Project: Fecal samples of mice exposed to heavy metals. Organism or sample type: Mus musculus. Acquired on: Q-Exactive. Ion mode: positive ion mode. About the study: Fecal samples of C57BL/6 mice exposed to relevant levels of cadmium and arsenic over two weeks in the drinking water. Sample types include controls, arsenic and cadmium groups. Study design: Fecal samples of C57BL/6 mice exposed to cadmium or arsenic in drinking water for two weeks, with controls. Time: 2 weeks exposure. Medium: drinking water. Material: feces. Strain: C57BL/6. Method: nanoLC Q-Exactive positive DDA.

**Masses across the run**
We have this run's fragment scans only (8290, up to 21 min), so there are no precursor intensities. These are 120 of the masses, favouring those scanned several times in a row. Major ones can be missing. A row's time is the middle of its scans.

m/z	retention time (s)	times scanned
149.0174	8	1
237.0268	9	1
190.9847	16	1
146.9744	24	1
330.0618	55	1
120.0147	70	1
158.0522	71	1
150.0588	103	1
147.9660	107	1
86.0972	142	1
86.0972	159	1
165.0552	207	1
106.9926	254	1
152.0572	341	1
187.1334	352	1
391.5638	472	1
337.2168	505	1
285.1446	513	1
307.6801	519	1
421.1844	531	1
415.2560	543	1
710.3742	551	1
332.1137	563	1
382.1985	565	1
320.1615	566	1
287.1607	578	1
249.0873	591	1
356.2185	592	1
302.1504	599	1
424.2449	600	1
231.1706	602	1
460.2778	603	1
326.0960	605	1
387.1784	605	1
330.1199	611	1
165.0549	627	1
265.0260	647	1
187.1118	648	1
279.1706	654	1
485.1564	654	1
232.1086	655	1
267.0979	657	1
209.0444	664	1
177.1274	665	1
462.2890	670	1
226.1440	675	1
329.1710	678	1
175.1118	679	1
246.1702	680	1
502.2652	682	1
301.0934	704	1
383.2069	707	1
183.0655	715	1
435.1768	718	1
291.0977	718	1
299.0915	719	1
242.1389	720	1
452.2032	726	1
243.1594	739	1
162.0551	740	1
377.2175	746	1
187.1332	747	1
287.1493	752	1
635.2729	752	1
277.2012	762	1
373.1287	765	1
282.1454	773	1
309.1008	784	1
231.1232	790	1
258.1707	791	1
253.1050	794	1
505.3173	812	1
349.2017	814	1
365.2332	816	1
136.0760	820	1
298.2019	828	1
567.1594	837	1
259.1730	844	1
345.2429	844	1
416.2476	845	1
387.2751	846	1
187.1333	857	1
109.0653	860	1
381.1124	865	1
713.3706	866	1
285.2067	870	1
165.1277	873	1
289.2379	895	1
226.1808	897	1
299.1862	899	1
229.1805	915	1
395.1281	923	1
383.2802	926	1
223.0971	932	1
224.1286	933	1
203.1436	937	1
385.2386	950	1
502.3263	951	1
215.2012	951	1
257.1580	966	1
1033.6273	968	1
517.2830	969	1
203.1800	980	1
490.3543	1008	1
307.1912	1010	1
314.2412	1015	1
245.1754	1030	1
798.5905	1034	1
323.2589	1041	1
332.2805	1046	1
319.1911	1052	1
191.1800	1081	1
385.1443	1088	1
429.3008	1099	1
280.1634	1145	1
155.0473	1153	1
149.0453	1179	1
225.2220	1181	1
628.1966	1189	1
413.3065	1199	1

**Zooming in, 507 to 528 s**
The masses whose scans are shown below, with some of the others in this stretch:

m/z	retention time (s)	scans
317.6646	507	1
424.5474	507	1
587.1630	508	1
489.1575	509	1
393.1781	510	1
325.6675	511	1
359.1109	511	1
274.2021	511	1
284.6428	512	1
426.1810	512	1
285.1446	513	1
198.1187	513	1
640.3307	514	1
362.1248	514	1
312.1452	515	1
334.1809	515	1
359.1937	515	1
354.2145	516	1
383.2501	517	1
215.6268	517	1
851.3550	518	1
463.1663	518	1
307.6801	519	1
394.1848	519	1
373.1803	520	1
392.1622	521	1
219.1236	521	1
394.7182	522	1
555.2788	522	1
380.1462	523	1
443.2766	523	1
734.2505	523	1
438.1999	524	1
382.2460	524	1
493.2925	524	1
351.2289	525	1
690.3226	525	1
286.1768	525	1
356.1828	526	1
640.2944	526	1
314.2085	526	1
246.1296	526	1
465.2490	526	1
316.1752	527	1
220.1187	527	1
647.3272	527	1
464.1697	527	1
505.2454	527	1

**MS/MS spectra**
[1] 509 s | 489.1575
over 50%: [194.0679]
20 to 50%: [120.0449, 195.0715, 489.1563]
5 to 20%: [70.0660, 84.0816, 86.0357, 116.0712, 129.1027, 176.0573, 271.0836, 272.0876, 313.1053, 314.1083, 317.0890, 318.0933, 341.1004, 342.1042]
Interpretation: Low-mass fragments fit 116.0712 C5H10NO2+, 84.0816 C5H10N+, 70.0660 C4H8N+.

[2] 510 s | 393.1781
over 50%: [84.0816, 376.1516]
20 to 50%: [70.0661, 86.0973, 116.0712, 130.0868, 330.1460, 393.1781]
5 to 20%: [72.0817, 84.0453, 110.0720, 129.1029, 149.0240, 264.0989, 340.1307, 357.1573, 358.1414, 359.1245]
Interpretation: Mass differences fit NH3 to 376.1516, H2O + NH3 to 358.1414, 2 H2O to 357.1573. C18H25N4O6+; most likely C18H24N4O6 as [M+H]+. No structure assigned.

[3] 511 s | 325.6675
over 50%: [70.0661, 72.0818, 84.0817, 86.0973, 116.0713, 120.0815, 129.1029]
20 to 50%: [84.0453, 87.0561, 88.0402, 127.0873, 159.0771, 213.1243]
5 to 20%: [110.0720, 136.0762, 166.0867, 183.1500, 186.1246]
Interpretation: Low-mass fragments fit 120.0815 C8H10N+, 86.0973 C5H12N+, 84.0817 C5H10N+, 72.0818 C4H10N+, 70.0661 C4H8N+.

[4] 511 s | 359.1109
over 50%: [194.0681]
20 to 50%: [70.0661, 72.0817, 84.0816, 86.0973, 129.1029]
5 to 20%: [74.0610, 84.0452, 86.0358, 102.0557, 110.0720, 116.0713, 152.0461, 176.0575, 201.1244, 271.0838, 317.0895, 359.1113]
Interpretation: Low-mass fragments fit 116.0713 C5H10NO2+, 86.0973 C5H12N+, 84.0816 C5H10N+, 72.0817 C4H10N+, 70.0661 C4H8N+. Candidate ion formulas, none certain: C15H15N6O5+, score 0.35.

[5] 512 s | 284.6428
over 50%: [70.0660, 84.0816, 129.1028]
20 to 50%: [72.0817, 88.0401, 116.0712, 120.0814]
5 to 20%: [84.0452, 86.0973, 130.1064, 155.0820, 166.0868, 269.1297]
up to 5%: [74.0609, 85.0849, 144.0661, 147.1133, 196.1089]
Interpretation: Low-mass fragments fit 84.0816 C5H10N+, 84.0452 C4H6NO+, 72.0817 C4H10N+, 70.0660 C4H8N+.

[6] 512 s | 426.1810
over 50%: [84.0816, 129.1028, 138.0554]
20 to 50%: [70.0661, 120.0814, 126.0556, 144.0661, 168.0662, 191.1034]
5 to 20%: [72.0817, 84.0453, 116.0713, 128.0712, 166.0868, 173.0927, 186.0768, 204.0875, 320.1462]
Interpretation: Low-mass fragments fit 144.0661 C6H10NO3+, 120.0814 C8H10N+, 116.0713 C5H10NO2+, 84.0816 C5H10N+, 70.0661 C4H8N+. Candidate ion formulas, none certain: C18H28N5O5S+, score 0.09.

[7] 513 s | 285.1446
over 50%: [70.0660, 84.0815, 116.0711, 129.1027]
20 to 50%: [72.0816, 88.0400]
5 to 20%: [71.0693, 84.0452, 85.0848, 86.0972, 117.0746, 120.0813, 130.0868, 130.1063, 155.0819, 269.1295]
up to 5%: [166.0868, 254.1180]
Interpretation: Low-mass fragments fit 116.0711 C5H10NO2+, 88.0400 C3H6NO2+, 84.0815 C5H10N+, 72.0816 C4H10N+, 70.0660 C4H8N+. Candidate ion formulas, none certain: C13H21N2O5+, score 0.40.

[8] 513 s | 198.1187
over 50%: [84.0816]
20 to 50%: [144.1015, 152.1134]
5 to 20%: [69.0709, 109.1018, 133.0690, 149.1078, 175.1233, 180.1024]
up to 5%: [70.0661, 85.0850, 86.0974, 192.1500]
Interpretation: Mass differences fit CH2O2 to 152.1134.

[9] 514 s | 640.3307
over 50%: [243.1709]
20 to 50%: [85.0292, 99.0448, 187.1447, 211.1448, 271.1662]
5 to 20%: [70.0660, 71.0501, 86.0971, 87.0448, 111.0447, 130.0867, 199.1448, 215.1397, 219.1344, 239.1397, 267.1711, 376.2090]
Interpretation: Low-mass fragments fit 111.0447 C6H7O2+, 99.0448 C5H7O2+, 86.0971 C5H12N+, 85.0292 C4H5O2+, 70.0660 C4H8N+.

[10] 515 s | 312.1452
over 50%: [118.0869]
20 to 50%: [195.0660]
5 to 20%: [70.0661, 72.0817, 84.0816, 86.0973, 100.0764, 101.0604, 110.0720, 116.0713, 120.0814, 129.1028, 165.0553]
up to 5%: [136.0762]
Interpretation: Best ion formula, uncertain: C15H22NO6+.

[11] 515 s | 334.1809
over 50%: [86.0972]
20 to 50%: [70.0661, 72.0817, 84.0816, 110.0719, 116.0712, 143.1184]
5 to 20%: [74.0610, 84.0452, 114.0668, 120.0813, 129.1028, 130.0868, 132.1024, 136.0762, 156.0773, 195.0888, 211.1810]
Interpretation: Low-mass fragments fit 116.0712 C5H10NO2+, 110.0719 C5H8N3+, 86.0972 C5H12N+, 84.0816 C5H10N+, 70.0661 C4H8N+.

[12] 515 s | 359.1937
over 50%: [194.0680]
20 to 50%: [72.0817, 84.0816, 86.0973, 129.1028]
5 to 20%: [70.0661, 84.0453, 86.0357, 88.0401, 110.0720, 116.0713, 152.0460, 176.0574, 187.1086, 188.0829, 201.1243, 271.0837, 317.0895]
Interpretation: Low-mass fragments fit 152.0460 C6H6N3O2+, 86.0973 C5H12N+, 84.0816 C5H10N+, 72.0817 C4H10N+, 70.0661 C4H8N+.

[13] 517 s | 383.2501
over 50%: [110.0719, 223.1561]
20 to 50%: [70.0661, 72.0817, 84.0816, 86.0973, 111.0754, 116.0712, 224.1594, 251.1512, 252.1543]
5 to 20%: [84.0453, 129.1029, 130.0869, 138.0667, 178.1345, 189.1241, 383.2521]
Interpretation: [M+H]+ of C18H31N5O4; a weak lead is CCC(C)C(NC(=O)C(Cc1cnc[nH]1)NC(=O)C(N)CC(C)C)C(=O)O or something close to it. What was isolated is the M+1 isotope of that ion.

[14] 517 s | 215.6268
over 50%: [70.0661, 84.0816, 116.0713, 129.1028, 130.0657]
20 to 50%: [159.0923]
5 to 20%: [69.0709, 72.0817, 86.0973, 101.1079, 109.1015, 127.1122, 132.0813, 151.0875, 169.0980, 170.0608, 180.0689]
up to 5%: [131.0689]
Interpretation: Unassigned.

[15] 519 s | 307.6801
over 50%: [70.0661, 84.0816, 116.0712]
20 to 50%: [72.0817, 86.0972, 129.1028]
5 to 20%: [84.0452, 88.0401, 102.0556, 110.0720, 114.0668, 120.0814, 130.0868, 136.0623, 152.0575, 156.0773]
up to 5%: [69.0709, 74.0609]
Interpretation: Low-mass fragments fit 86.0972 C5H12N+, 84.0816 C5H10N+, 84.0452 C4H6NO+, 72.0817 C4H10N+, 70.0661 C4H8N+.

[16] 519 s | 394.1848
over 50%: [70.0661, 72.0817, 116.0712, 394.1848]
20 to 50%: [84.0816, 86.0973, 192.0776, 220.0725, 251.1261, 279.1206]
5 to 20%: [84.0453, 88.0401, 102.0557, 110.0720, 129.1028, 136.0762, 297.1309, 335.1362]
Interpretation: Low-mass fragments fit 116.0712 C5H10NO2+, 86.0973 C5H12N+, 84.0816 C5H10N+, 72.0817 C4H10N+, 70.0661 C4H8N+. Candidate ion formulas, none certain: C16H24N7O5+, score 0.13.

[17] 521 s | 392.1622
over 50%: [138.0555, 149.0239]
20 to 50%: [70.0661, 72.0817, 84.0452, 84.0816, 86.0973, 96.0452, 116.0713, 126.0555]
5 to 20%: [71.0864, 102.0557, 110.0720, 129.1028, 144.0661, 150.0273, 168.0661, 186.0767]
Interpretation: Low-mass fragments fit 116.0713 C5H10NO2+, 86.0973 C5H12N+, 84.0816 C5H10N+, 72.0817 C4H10N+, 70.0661 C4H8N+. Candidate ion formulas, none certain: C22H22N3O4+, score 0.26.

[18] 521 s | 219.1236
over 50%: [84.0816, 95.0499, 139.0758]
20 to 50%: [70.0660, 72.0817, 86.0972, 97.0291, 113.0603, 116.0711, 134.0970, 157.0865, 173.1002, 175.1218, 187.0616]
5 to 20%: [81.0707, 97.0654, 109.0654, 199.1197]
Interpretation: Low-mass fragments fit 134.0970 C9H12N+, 113.0603 C6H9O2+, 86.0972 C5H12N+, 84.0816 C5H10N+, 70.0660 C4H8N+.

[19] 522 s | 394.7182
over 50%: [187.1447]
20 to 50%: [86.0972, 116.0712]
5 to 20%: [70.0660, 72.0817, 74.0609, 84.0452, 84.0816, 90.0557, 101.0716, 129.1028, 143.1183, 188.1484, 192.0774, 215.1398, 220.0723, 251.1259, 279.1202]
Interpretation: Low-mass fragments fit 116.0712 C5H10NO2+, 101.0716 C4H9N2O+, 86.0972 C5H12N+, 74.0609 C3H8NO+, 70.0660 C4H8N+.

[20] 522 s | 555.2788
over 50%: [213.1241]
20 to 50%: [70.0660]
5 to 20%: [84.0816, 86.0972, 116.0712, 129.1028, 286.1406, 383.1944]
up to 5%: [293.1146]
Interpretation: C24H39N6O9+; most likely C24H38N6O9 as [M+H]+. No structure assigned.

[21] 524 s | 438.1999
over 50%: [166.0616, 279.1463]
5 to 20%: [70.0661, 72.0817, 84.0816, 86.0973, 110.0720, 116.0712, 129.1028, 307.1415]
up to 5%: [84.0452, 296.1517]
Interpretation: Low-mass fragments fit 116.0712 C5H10NO2+, 86.0973 C5H12N+, 84.0816 C5H10N+, 72.0817 C4H10N+, 70.0661 C4H8N+. Candidate ion formulas, none certain: C19H28N5O7+, score 0.15.

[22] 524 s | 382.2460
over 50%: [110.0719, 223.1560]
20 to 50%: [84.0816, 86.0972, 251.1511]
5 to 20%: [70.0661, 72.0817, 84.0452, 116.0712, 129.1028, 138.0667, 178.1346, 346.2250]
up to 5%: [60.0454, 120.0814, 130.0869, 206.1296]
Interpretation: C18H32N5O4+; most likely C18H31N5O4 as [M+H]+. No structure assigned. Class: Polypeptides.
Possible structures for C18H31N5O4 [M+H]+ (probability): CC(C)CC(NC(=O)C(CC(C)C)NC(=O)C(N)Cc1cnc[nH]1)C(=O)O: 0.16; CCC(C)C(NC(=O)C(CC(C)C)NC(=O)C(N)Cc1cnc[nH]1)C(=O)O: 0.08; CCC(C)C(NC(=O)C(NC(=O)C(N)Cc1cnc[nH]1)C(C)CC)C(=O)O: 0.08; CCC(C)C(NC(=O)C(N)Cc1cnc[nH]1)C(=O)NC(CC(C)C)C(=O)O: 0.06; not listed: 0.62

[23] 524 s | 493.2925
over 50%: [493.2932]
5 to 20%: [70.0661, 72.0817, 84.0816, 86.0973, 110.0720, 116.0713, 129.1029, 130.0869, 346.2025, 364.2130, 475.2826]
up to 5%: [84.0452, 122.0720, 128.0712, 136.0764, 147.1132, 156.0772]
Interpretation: Mass differences fit H2O to 475.2826. Low-mass fragments fit 116.0713 C5H10NO2+, 86.0973 C5H12N+, 84.0816 C5H10N+, 72.0817 C4H10N+, 70.0661 C4H8N+.

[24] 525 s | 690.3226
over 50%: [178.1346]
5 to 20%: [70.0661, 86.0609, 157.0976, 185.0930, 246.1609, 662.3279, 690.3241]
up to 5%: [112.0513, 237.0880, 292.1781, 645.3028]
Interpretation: Mass differences fit CO to 662.3279. Low-mass fragments fit 86.0609 C4H8NO+, 70.0661 C4H8N+. Candidate ion formulas, none certain: C41H44N3O7+, score 0.10.

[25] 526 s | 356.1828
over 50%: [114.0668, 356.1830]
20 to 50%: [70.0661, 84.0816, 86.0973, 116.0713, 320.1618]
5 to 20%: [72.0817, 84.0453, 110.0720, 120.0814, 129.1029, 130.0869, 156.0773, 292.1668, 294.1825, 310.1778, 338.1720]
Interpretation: The ion is C16H26N3O6+.

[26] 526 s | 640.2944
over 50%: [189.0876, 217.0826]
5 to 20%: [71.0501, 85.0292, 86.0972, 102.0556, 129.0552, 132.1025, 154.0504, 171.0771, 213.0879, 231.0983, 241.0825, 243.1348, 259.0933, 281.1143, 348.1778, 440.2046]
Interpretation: Low-mass fragments fit 171.0771 C7H11N2O3+, 102.0556 C4H8NO2+, 86.0972 C5H12N+, 85.0292 C4H5O2+, 71.0501 C4H7O+.

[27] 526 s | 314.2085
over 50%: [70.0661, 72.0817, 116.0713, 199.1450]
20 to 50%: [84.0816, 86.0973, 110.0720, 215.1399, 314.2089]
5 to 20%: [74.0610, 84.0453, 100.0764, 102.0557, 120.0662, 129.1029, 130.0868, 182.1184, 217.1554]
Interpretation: C15H28N3O4+; most likely C15H27N3O4 as [M+H]+. No structure assigned.

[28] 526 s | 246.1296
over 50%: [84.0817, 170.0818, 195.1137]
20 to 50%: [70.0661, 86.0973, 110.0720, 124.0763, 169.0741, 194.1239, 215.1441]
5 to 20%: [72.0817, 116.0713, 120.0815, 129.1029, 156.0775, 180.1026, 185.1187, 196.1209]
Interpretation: Low-mass fragments fit 156.0775 C6H10N3O2+, 110.0720 C5H8N3+, 86.0973 C5H12N+, 84.0817 C5H10N+, 70.0661 C4H8N+.

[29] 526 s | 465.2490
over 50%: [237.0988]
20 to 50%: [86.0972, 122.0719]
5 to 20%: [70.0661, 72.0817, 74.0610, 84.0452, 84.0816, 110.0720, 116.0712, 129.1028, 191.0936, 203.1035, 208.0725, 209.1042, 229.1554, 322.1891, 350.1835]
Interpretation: Low-mass fragments fit 122.0719 C6H8N3+, 116.0712 C5H10NO2+, 86.0972 C5H12N+, 84.0816 C5H10N+, 70.0661 C4H8N+.

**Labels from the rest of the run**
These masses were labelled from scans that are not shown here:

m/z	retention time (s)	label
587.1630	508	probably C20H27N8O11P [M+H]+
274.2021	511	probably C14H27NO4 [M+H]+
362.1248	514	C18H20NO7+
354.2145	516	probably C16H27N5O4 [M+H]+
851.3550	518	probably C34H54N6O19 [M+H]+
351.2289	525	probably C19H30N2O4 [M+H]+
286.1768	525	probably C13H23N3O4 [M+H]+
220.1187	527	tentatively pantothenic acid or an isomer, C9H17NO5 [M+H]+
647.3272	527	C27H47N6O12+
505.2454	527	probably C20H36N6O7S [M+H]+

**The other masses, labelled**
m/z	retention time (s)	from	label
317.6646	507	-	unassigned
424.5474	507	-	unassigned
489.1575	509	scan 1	unassigned
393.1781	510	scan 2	probably C18H24N4O6 [M+H]+
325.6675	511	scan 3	unassigned
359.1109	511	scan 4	unassigned
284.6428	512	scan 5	unassigned
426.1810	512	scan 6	unassigned
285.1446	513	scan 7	unassigned
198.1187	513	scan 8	unassigned
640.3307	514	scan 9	unassigned
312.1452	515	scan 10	tentatively C15H22NO6+
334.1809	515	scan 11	unassigned
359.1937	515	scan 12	unassigned
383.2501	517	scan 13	perhaps an isotope peak of C18H32N5O4+
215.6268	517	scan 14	unassigned
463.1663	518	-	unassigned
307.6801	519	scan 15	unassigned
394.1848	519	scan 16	unassigned
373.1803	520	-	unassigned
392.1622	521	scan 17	unassigned
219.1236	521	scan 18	unassigned
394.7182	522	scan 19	unassigned
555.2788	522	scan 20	probably C24H38N6O9 [M+H]+
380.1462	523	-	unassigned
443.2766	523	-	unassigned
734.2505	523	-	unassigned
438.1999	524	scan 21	unassigned
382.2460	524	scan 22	probably C18H31N5O4 [M+H]+
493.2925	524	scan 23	unassigned
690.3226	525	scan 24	unassigned
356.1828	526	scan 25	C16H26N3O6+
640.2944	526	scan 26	unassigned
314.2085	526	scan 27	probably C15H27N3O4 [M+H]+
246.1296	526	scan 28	unassigned
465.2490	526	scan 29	unassigned
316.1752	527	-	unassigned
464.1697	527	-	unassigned